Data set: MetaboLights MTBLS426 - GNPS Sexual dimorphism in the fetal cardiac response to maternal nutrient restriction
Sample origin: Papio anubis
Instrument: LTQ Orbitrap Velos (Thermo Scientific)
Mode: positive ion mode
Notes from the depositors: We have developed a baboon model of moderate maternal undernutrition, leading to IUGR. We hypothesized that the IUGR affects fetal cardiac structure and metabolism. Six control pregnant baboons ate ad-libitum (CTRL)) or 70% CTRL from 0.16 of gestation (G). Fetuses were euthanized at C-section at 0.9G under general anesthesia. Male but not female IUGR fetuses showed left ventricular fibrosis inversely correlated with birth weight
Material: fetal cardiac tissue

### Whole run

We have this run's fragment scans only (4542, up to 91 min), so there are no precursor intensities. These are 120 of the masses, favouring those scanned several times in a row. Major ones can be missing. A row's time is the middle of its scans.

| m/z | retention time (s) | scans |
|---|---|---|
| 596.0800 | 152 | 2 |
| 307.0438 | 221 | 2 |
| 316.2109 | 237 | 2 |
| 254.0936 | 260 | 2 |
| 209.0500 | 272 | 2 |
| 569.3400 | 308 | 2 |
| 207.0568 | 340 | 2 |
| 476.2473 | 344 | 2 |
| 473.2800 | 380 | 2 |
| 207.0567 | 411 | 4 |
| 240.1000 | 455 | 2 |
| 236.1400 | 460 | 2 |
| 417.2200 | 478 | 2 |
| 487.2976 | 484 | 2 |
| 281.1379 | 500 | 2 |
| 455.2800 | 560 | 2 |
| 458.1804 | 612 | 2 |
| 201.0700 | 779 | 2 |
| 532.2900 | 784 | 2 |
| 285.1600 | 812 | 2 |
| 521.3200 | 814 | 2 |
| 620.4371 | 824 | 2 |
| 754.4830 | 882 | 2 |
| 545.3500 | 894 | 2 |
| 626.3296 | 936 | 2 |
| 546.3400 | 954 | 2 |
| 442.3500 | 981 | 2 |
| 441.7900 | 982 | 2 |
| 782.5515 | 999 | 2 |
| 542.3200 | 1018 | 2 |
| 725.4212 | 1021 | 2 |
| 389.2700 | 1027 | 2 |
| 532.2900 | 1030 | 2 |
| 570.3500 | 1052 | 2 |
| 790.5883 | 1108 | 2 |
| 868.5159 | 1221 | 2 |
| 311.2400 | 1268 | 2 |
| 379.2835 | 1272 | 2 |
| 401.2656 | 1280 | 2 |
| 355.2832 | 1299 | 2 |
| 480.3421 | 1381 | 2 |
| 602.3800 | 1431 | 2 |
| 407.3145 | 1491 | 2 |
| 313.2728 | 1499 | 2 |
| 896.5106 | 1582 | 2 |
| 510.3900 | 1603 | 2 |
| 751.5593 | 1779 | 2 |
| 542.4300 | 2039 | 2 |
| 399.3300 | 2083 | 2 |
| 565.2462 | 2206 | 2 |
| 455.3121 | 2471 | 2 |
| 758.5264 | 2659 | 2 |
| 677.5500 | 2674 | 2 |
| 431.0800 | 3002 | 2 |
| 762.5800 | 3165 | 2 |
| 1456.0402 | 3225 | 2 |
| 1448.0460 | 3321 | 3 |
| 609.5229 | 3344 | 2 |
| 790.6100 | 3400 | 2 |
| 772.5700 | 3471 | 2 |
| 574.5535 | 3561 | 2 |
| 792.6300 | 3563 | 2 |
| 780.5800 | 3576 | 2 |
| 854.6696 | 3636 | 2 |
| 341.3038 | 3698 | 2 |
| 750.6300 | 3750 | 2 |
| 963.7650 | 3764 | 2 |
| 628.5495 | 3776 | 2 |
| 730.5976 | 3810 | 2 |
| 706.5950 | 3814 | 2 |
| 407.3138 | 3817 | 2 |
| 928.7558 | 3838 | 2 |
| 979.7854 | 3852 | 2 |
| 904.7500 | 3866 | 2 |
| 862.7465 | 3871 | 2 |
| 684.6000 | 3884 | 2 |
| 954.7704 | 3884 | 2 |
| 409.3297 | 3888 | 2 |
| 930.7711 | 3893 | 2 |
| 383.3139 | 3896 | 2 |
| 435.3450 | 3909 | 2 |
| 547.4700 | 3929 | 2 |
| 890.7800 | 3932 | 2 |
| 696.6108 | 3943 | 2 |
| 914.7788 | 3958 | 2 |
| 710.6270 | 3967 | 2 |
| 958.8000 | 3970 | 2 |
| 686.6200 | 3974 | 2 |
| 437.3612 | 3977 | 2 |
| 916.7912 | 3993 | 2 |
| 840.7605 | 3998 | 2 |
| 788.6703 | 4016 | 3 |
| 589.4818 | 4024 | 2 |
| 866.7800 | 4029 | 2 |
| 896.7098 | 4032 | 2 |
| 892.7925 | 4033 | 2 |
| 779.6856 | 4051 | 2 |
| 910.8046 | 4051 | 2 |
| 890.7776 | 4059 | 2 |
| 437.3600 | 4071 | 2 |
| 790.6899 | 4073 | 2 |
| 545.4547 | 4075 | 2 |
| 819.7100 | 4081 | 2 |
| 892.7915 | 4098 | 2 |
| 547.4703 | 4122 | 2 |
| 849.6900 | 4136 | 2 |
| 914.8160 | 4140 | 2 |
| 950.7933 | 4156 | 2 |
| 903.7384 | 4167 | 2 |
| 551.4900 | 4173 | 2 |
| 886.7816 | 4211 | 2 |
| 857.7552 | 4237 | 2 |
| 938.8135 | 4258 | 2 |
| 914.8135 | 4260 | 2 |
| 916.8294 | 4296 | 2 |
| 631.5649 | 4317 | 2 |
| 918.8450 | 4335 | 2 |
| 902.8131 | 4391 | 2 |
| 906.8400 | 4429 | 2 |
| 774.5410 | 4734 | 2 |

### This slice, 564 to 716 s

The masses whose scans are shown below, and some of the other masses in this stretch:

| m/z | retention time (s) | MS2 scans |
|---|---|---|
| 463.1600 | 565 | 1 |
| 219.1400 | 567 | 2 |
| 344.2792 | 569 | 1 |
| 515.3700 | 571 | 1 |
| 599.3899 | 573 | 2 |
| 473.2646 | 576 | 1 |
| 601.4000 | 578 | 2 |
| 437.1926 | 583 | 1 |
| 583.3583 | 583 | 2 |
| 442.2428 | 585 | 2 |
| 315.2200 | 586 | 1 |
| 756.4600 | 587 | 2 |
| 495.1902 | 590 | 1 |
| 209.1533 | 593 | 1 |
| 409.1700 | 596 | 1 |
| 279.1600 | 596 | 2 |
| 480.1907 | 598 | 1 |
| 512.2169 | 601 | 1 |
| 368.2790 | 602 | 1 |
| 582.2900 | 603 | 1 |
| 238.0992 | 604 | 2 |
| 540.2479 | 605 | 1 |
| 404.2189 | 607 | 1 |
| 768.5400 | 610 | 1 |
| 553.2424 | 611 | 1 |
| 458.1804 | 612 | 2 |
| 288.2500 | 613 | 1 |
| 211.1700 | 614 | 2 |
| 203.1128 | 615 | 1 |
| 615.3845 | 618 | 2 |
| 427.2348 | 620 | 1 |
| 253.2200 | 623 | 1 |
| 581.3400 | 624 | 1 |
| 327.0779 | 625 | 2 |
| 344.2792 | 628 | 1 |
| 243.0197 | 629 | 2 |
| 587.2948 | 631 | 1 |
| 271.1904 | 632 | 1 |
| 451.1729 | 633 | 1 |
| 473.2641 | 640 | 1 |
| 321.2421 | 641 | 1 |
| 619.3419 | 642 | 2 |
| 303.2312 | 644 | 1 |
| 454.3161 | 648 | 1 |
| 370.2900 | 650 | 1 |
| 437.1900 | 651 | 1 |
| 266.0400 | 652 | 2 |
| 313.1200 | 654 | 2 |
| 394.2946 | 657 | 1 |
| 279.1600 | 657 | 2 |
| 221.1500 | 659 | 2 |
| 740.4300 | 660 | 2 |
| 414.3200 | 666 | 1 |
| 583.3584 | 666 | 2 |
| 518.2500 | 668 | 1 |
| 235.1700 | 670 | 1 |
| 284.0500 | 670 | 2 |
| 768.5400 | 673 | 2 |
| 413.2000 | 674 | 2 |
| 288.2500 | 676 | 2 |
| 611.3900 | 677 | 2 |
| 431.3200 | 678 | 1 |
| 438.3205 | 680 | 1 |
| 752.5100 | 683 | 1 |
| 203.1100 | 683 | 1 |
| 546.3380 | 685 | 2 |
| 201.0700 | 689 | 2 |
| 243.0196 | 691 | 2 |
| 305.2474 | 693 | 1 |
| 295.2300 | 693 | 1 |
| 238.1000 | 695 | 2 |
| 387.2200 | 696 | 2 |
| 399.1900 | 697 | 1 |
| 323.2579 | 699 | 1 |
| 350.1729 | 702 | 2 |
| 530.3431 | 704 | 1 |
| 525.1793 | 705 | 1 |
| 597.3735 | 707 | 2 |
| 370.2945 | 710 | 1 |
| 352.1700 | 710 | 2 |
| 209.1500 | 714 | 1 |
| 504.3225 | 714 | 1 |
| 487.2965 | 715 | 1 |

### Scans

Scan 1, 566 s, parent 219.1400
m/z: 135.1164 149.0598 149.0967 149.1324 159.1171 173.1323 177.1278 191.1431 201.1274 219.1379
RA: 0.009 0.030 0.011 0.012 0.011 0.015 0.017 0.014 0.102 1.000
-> Fragments with one fitting formula: 159.1171 C12H15+, 149.0967 C10H13O+. No formula scored well. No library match.

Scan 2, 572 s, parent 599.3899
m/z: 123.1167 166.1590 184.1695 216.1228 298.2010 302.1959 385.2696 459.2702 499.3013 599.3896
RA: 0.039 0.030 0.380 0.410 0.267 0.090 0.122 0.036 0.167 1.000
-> Fragments with one fitting formula: 166.1590 C11H20N+, 123.1167 C9H15+. Formula candidates: C31H55N2O9+ 0.08. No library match.

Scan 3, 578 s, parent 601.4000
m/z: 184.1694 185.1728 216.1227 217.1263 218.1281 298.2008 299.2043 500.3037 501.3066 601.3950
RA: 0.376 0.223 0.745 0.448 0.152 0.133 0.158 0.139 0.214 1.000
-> No formula scored well. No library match.

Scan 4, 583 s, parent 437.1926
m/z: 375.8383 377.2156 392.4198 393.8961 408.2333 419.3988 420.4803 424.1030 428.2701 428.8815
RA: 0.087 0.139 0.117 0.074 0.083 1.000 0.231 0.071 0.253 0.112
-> Ion formula probably C24H30NaO6+. Much of the strong signal is not assigned to this ion.

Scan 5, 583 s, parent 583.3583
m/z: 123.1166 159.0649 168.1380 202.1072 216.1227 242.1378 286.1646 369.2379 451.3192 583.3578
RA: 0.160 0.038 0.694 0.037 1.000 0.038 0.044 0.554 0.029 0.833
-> Fragments with one fitting formula: 123.1166 C9H15+. Formula candidates: C30H51N2O9+ 0.21. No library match.

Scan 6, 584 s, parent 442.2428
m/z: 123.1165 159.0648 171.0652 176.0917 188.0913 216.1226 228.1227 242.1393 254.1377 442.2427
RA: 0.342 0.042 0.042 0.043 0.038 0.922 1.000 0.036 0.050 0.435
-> Formula candidates: C22H36NO8+ 0.75. Under C22H36NO8+: fragments: 254.1377 C13H20NO4+, 228.1227 C11H18NO4+, 216.1226 C10H18NO4+, 176.0917 C7H14NO4+, 171.0652 C8H11O4+, 159.0648 C7H11O4+, 123.1165 C9H15+. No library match.

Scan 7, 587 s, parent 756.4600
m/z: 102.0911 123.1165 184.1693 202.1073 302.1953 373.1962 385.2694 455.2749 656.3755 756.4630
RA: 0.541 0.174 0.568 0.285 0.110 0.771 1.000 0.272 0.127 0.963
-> Fragments with one fitting formula: 123.1165 C9H15+. No formula scored well. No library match.

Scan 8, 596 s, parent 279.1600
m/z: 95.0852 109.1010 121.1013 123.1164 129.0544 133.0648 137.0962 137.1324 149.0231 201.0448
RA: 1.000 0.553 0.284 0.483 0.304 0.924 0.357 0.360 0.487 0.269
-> Ion formula probably C16H23O4+. This scan alone may not settle the call. Estimated probability 0.60.
Chance of each structure for C16H22O4 [M+H]+:
21% Dibutyl phthalate, CCCCOC(=O)c1ccccc1C(=O)OCCCC
3% Diisobutyl phthalate, CC(C)COC(=O)c1ccccc1C(=O)OCC(C)C
76% not listed
Peaks:
m/z 149.0231 C8H5O3+
m/z 137.1324 C10H17+
m/z 137.0962 C9H13O+
m/z 133.0648 C9H9O+
m/z 129.0544 C6H9O3+
m/z 123.1164 C9H15+
m/z 121.1013 C9H13+
m/z 109.1010 C8H13+
m/z 95.0852 C7H11+

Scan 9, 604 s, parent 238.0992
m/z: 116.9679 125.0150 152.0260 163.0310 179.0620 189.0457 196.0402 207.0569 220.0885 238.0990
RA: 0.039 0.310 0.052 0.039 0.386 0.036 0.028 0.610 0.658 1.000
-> [M+H]+ of C13H16ClNO; probably Ketamine, CNC1(c2ccccc2Cl)CCCCC1=O or a near isomer. Estimated probability 0.89.
Chance of each structure for C13H16ClNO [M+H]+:
39% Ketamine, CNC1(c2ccccc2Cl)CCCCC1=O
10% 1-(2-Chloro-N-methylbenzimidoyl)cyclopentanol, CN=C(c1ccccc1Cl)C1(O)CCCC1
5% 1-(2-chlorophenyl)-2-methyliminocyclohexan-1-ol, CN=C1CCCCC1(O)c1ccccc1Cl
46% not listed
Peaks:
m/z 238.0990 C13H17ClNO+ precursor
m/z 220.0885 C13H15ClN+ (loss of H2O)
m/z 207.0569 C12H12ClO+ (loss of CH5N)
m/z 189.0457 C12H10Cl+
m/z 179.0620 C11H12Cl+ (loss of C2H5NO)
m/z 163.0310 C10H8Cl+ (loss of C3H9NO)
m/z 152.0260 C8H7ClN+ (loss of C5H10O)
m/z 125.0150 C7H6Cl+

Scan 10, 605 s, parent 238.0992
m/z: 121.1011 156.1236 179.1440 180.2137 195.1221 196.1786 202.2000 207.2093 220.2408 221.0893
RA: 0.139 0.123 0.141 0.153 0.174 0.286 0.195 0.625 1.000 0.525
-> Ion formula C13H17ClNO+; adduct and structure open. This scan alone may not settle the call. Much of the strong signal is not assigned to this ion.

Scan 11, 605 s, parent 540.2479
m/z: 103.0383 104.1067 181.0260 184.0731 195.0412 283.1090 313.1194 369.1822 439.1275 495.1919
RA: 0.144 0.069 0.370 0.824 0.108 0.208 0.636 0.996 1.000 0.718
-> Precursor loses C2H7N to 495.1919. Fragments with one fitting formula: 104.1067 C5H14NO+, 103.0383 C4H7O3+. Formula candidates: C32H34N3O5+ 0.14. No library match.

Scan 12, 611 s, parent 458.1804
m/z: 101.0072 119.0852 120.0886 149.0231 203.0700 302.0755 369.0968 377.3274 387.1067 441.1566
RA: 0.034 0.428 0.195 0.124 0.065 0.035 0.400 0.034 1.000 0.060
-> Fragments with one fitting formula: 119.0852 C9H11+. No formula scored well. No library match.

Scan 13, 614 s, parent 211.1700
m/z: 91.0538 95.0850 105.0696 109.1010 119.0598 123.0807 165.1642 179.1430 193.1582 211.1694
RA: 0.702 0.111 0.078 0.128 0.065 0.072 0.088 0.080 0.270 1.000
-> Precursor loses CH2O2 to 165.1642. Fragments with one fitting formula: 165.1642 C12H21+, 123.0807 C8H11O+, 109.1010 C8H13+, 95.0850 C7H11+. No formula scored well. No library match. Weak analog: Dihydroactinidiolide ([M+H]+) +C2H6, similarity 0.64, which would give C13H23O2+.

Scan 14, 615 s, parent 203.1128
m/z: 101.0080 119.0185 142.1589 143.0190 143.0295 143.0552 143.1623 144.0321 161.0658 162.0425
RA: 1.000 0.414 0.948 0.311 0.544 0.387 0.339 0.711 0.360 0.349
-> Precursor loses C3H6 to 161.0658. No formula scored well. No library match.

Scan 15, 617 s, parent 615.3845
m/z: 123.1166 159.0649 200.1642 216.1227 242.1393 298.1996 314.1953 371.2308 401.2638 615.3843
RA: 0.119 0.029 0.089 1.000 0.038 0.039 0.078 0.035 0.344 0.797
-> Fragments with one fitting formula: 123.1166 C9H15+. Formula candidates: C31H55N2O10+ 0.11. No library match.

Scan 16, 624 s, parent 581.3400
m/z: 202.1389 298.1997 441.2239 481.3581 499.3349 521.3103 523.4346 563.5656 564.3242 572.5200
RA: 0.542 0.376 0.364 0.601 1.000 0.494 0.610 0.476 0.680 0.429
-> No formula scored well. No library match.

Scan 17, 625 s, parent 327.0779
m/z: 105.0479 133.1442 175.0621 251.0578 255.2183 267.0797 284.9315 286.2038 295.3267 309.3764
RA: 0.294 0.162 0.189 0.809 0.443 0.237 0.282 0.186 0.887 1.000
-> No formula scored well. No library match.

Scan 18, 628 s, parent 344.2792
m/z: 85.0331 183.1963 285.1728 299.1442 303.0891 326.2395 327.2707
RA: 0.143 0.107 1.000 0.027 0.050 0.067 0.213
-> Ion formula probably C19H38NO4+. This scan alone may not settle the call. Much of the strong signal is not assigned to this ion.

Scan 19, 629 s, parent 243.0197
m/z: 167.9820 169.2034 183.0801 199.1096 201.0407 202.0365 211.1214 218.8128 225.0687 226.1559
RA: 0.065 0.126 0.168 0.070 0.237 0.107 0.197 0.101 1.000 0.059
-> Likely inorganic or metal-containing ion. This scan alone may not settle the call. Estimated probability 0.78.

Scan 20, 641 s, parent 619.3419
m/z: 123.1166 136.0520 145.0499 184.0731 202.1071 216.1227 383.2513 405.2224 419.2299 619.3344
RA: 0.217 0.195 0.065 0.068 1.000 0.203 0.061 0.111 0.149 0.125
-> Fragments with one fitting formula: 123.1166 C9H15+. No formula scored well. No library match.

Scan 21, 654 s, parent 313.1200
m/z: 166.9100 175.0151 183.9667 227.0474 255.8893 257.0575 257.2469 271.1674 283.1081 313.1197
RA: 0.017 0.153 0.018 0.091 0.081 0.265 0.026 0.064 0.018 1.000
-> Precursor loses C4H8 to 257.0575. Formula candidates: C15H22O5P+ 0.24. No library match.

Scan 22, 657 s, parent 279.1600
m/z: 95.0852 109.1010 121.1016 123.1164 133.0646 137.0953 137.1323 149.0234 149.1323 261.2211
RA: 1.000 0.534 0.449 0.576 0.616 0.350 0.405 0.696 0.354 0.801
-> Fragments with one fitting formula: 149.1323 C11H17+, 137.1323 C10H17+, 123.1164 C9H15+, 121.1016 C9H13+, 109.1010 C8H13+, 95.0852 C7H11+. No formula scored well. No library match.

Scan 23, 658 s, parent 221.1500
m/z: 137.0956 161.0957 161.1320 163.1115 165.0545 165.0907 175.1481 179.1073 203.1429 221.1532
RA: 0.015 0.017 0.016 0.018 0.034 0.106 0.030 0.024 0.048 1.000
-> No formula scored well. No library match.

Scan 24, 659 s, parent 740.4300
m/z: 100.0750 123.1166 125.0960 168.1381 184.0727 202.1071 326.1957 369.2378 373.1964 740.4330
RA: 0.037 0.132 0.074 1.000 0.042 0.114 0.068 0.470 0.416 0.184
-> Fragments with one fitting formula: 125.0960 C8H13O+, 123.1166 C9H15+. No formula scored well. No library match.

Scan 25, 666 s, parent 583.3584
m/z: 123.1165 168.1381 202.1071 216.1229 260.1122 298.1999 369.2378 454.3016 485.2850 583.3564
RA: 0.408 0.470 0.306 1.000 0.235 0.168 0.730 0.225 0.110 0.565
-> Fragments with one fitting formula: 123.1165 C9H15+. No formula scored well. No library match.

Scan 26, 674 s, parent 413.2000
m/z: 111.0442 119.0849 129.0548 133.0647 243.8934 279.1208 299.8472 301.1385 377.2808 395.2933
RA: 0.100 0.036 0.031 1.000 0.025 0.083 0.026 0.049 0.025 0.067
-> Formula candidates: C17H33O11+ 0.65. If right, neutral C17H32O11, [M+H]+. Under C17H33O11+: fragment formulas: 279.1208 C15H19O5+, 133.0647 C9H9O+, 111.0442 C6H7O2+. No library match.

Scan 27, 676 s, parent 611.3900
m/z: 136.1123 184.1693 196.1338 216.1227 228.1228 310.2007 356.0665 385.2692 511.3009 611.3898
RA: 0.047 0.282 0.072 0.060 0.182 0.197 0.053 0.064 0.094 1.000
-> Fragments with one fitting formula: 136.1123 C9H14N+. Formula candidates: C32H55N2O9+ 0.09. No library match.

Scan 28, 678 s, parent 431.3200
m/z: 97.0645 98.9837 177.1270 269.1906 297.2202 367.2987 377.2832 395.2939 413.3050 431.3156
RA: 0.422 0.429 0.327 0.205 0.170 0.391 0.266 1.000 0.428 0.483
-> No formula scored well. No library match.

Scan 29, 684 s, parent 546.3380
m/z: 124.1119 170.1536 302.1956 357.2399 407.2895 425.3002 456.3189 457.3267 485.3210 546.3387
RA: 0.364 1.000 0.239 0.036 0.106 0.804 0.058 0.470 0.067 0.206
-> Fragments with one fitting formula: 124.1119 C8H14N+. Formula candidates: C29H49NNaO7+ 0.18. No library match.

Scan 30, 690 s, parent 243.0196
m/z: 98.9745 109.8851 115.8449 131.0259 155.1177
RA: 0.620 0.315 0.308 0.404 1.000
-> Likely inorganic or metal-containing ion. This scan alone may not settle the call. Estimated probability 0.77.

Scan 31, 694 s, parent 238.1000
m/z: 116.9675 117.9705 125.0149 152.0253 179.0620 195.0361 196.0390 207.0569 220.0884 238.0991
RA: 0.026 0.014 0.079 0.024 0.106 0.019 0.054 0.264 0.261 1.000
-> [M+H]+ of C13H16ClNO; probably Ketamine, CNC1(c2ccccc2Cl)CCCCC1=O or a near isomer. Estimated probability 0.88.
Chance of each structure for C13H16ClNO [M+H]+:
39% Ketamine, CNC1(c2ccccc2Cl)CCCCC1=O
10% 1-(2-Chloro-N-methylbenzimidoyl)cyclopentanol, CN=C(c1ccccc1Cl)C1(O)CCCC1
5% 1-(2-chlorophenyl)-2-methyliminocyclohexan-1-ol, CN=C1CCCCC1(O)c1ccccc1Cl
46% not listed
Peaks:
m/z 238.0991 C13H17ClNO+ precursor
m/z 220.0884 C13H15ClN+ (loss of H2O)
m/z 207.0569 C12H12ClO+ (loss of CH5N)
m/z 179.0620 C11H12Cl+ (loss of C2H5NO)
m/z 152.0253 C8H7ClN+ (loss of C5H10O)
m/z 125.0149 C7H6Cl+

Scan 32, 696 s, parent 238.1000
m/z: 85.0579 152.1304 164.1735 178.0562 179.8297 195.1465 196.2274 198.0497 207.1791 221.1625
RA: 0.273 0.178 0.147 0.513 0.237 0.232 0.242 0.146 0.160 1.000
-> Ion formula C13H17ClNO+; adduct and structure open. This scan alone may not settle the call. Much of the strong signal is not assigned to this ion.

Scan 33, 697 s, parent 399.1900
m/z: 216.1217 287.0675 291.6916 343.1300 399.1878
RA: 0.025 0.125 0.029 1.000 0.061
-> Formula candidates: C22H27N2O5+ 0.60. If right, neutral C22H26N2O5, [M+H]+. Under C22H27N2O5+: assigned ions: 343.1300 C18H19N2O5+, 287.0675 C14H11N2O5+. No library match.

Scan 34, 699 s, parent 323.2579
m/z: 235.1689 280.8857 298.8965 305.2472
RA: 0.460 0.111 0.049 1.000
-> Ion formula probably C20H35O3+. Estimated probability 0.57.
Peaks:
m/z 305.2472 C20H33O2+ (loss of H2O)
m/z 235.1689 C15H23O2+ (loss of C5H12O)

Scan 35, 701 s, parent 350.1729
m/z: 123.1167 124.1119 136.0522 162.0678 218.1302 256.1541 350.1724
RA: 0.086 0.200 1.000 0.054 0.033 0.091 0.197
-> Fragments with one fitting formula: 124.1119 C8H14N+, 123.1167 C9H15+. No formula scored well. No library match.

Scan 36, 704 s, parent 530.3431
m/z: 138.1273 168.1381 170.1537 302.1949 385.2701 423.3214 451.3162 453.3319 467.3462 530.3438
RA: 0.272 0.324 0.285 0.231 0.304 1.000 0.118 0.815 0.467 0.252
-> Fragments with one fitting formula: 138.1273 C9H16N+. No formula scored well. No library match.

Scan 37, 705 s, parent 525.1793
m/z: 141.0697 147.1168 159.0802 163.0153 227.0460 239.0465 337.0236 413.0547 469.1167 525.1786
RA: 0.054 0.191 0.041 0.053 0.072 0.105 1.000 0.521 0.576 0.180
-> Ion formula probably C25H35O8P2+. Estimated probability 0.67.
Chance of each structure for C25H34O8P2 [M+H]+:
13% CC(C)(C)c1ccc(OP2(=O)OCC3(COP(=O)(Oc4ccccc4)OC3)CO2)c(C(C)(C)C)c1 (in silico)
87% not listed
Peaks:
m/z 525.1786 C25H35O8P2+ precursor
m/z 469.1167 C21H27O8P2+ (loss of C4H8)
m/z 413.0547 C17H19O8P2+
m/z 337.0236 C11H15O8P2+
m/z 239.0465 C11H12O4P+
m/z 227.0460 C10H12O4P+
m/z 163.0153 C5H8O4P+
m/z 159.0802 C11H11O+
m/z 147.1168 C11H15+
m/z 141.0697 C11H9+

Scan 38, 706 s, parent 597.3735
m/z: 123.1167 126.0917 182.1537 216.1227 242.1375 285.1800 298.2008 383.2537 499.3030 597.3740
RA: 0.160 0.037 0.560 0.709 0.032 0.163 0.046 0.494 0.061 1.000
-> Fragments with one fitting formula: 126.0917 C7H12NO+, 123.1167 C9H15+. Formula candidates: C31H53N2O9+ 0.12. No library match.

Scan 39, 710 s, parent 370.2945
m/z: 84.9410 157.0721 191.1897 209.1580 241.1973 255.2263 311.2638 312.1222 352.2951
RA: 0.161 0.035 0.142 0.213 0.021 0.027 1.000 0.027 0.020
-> Ion formula probably C21H40NO4+. This scan alone may not settle the call. Much of the strong signal is not assigned to this ion.

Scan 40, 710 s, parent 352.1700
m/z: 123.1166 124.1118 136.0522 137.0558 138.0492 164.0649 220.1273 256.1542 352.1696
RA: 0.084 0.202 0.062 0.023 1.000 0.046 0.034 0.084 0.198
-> Fragments with one fitting formula: 124.1118 C8H14N+, 123.1166 C9H15+. No formula scored well. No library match.

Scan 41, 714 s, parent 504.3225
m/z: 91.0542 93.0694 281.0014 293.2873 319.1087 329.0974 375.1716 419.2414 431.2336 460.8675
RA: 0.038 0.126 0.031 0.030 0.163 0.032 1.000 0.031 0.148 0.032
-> Likely formula C29H43O4P ([M+NH4]+, ion C29H47NO4P+). Estimated probability 0.70.
Chance of each structure for C29H43O4P [M+NH4]+:
35% CC(C)(C)c1cc2c(c(C(C)(C)C)c1)OP(=O)(O)Oc1c(cc(C(C)(C)C)cc1C(C)(C)C)C2
65% not listed
Peaks:
m/z 431.2336 C25H36O4P+ (loss of C4H11N)
m/z 375.1716 C21H28O4P+
m/z 319.1087 C17H20O4P+
m/z 93.0694 C7H9+

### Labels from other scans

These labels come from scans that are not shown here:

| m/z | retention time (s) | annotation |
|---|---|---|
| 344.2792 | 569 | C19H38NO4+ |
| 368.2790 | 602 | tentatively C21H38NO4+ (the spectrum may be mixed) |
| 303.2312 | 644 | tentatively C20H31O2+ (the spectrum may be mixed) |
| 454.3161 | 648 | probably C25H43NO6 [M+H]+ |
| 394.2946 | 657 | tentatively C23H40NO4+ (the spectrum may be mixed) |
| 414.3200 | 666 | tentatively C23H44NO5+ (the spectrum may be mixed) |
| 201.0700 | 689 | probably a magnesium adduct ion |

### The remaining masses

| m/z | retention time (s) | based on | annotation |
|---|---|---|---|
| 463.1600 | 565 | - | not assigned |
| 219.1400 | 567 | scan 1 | not assigned |
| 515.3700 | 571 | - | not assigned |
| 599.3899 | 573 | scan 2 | not assigned |
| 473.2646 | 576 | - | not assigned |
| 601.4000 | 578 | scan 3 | not assigned |
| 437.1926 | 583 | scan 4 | tentatively C24H30NaO6+ (the spectrum may be mixed) |
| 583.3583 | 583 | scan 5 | not assigned |
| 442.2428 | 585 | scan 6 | not assigned |
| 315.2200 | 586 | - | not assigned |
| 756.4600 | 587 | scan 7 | not assigned |
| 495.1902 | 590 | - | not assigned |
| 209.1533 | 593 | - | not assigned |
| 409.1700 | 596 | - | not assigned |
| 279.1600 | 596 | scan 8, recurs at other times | tentatively C16H23O4+ (perhaps background, or a peak's tail) |
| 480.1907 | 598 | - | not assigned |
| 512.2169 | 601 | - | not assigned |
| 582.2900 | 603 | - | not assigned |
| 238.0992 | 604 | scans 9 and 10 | likely Ketamine or an isomer, C13H16ClNO [M+H]+ |
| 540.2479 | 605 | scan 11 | not assigned |
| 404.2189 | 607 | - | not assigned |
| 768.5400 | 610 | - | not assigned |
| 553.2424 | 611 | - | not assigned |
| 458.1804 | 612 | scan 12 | not assigned |
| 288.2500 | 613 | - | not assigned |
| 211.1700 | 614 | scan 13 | not assigned |
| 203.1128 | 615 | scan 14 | not assigned |
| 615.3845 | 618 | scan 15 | not assigned |
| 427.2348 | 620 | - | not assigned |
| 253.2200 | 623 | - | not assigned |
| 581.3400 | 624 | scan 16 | not assigned |
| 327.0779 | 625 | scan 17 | not assigned |
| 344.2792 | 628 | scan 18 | tentatively C19H38NO4+ (the spectrum may be mixed) |
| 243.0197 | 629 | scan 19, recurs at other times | probably an inorganic or metal-containing ion (perhaps background, or a peak's tail) |
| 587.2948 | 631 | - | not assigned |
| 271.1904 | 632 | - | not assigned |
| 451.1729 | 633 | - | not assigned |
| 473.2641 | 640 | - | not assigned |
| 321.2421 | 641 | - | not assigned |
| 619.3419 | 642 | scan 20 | not assigned |
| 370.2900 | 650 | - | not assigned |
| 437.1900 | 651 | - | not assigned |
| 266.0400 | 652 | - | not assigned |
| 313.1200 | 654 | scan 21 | not assigned |
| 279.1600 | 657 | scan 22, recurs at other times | not assigned (perhaps background, or a peak's tail) |
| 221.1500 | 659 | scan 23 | not assigned |
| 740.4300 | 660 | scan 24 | not assigned |
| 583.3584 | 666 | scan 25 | not assigned |
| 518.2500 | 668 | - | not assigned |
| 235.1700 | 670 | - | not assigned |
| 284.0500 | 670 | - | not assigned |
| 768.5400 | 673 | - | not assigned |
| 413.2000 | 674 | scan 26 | not assigned |
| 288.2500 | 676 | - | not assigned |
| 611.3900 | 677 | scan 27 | not assigned |
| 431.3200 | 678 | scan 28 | not assigned |
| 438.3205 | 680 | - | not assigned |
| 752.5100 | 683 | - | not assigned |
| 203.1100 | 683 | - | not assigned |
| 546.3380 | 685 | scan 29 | not assigned |
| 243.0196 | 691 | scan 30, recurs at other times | probably an inorganic or metal-containing ion (perhaps background, or a peak's tail) |
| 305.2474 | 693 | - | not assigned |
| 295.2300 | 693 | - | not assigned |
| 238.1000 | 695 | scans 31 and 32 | likely Ketamine or an isomer, C13H16ClNO [M+H]+ |
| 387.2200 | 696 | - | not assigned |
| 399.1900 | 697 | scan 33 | not assigned |
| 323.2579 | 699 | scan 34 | tentatively C20H35O3+ |
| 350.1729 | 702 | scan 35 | not assigned |
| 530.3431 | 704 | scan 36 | not assigned |
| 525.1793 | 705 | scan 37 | tentatively C25H35O8P2+ |
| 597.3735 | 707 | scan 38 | not assigned |
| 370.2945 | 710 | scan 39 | tentatively C21H40NO4+ (the spectrum may be mixed) |
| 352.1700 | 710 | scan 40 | not assigned |
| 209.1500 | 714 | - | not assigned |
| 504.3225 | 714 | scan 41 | probably C29H43O4P [M+NH4]+ |
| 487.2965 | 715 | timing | probably [M+H]+ of the molecule that gives 504.3225 (C29H43O4P) |

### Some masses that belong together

- At 714 s, 2 masses probably come from one molecule, C29H43O4P: 504.3225 [M+NH4]+ and 487.2965 [M+H]+.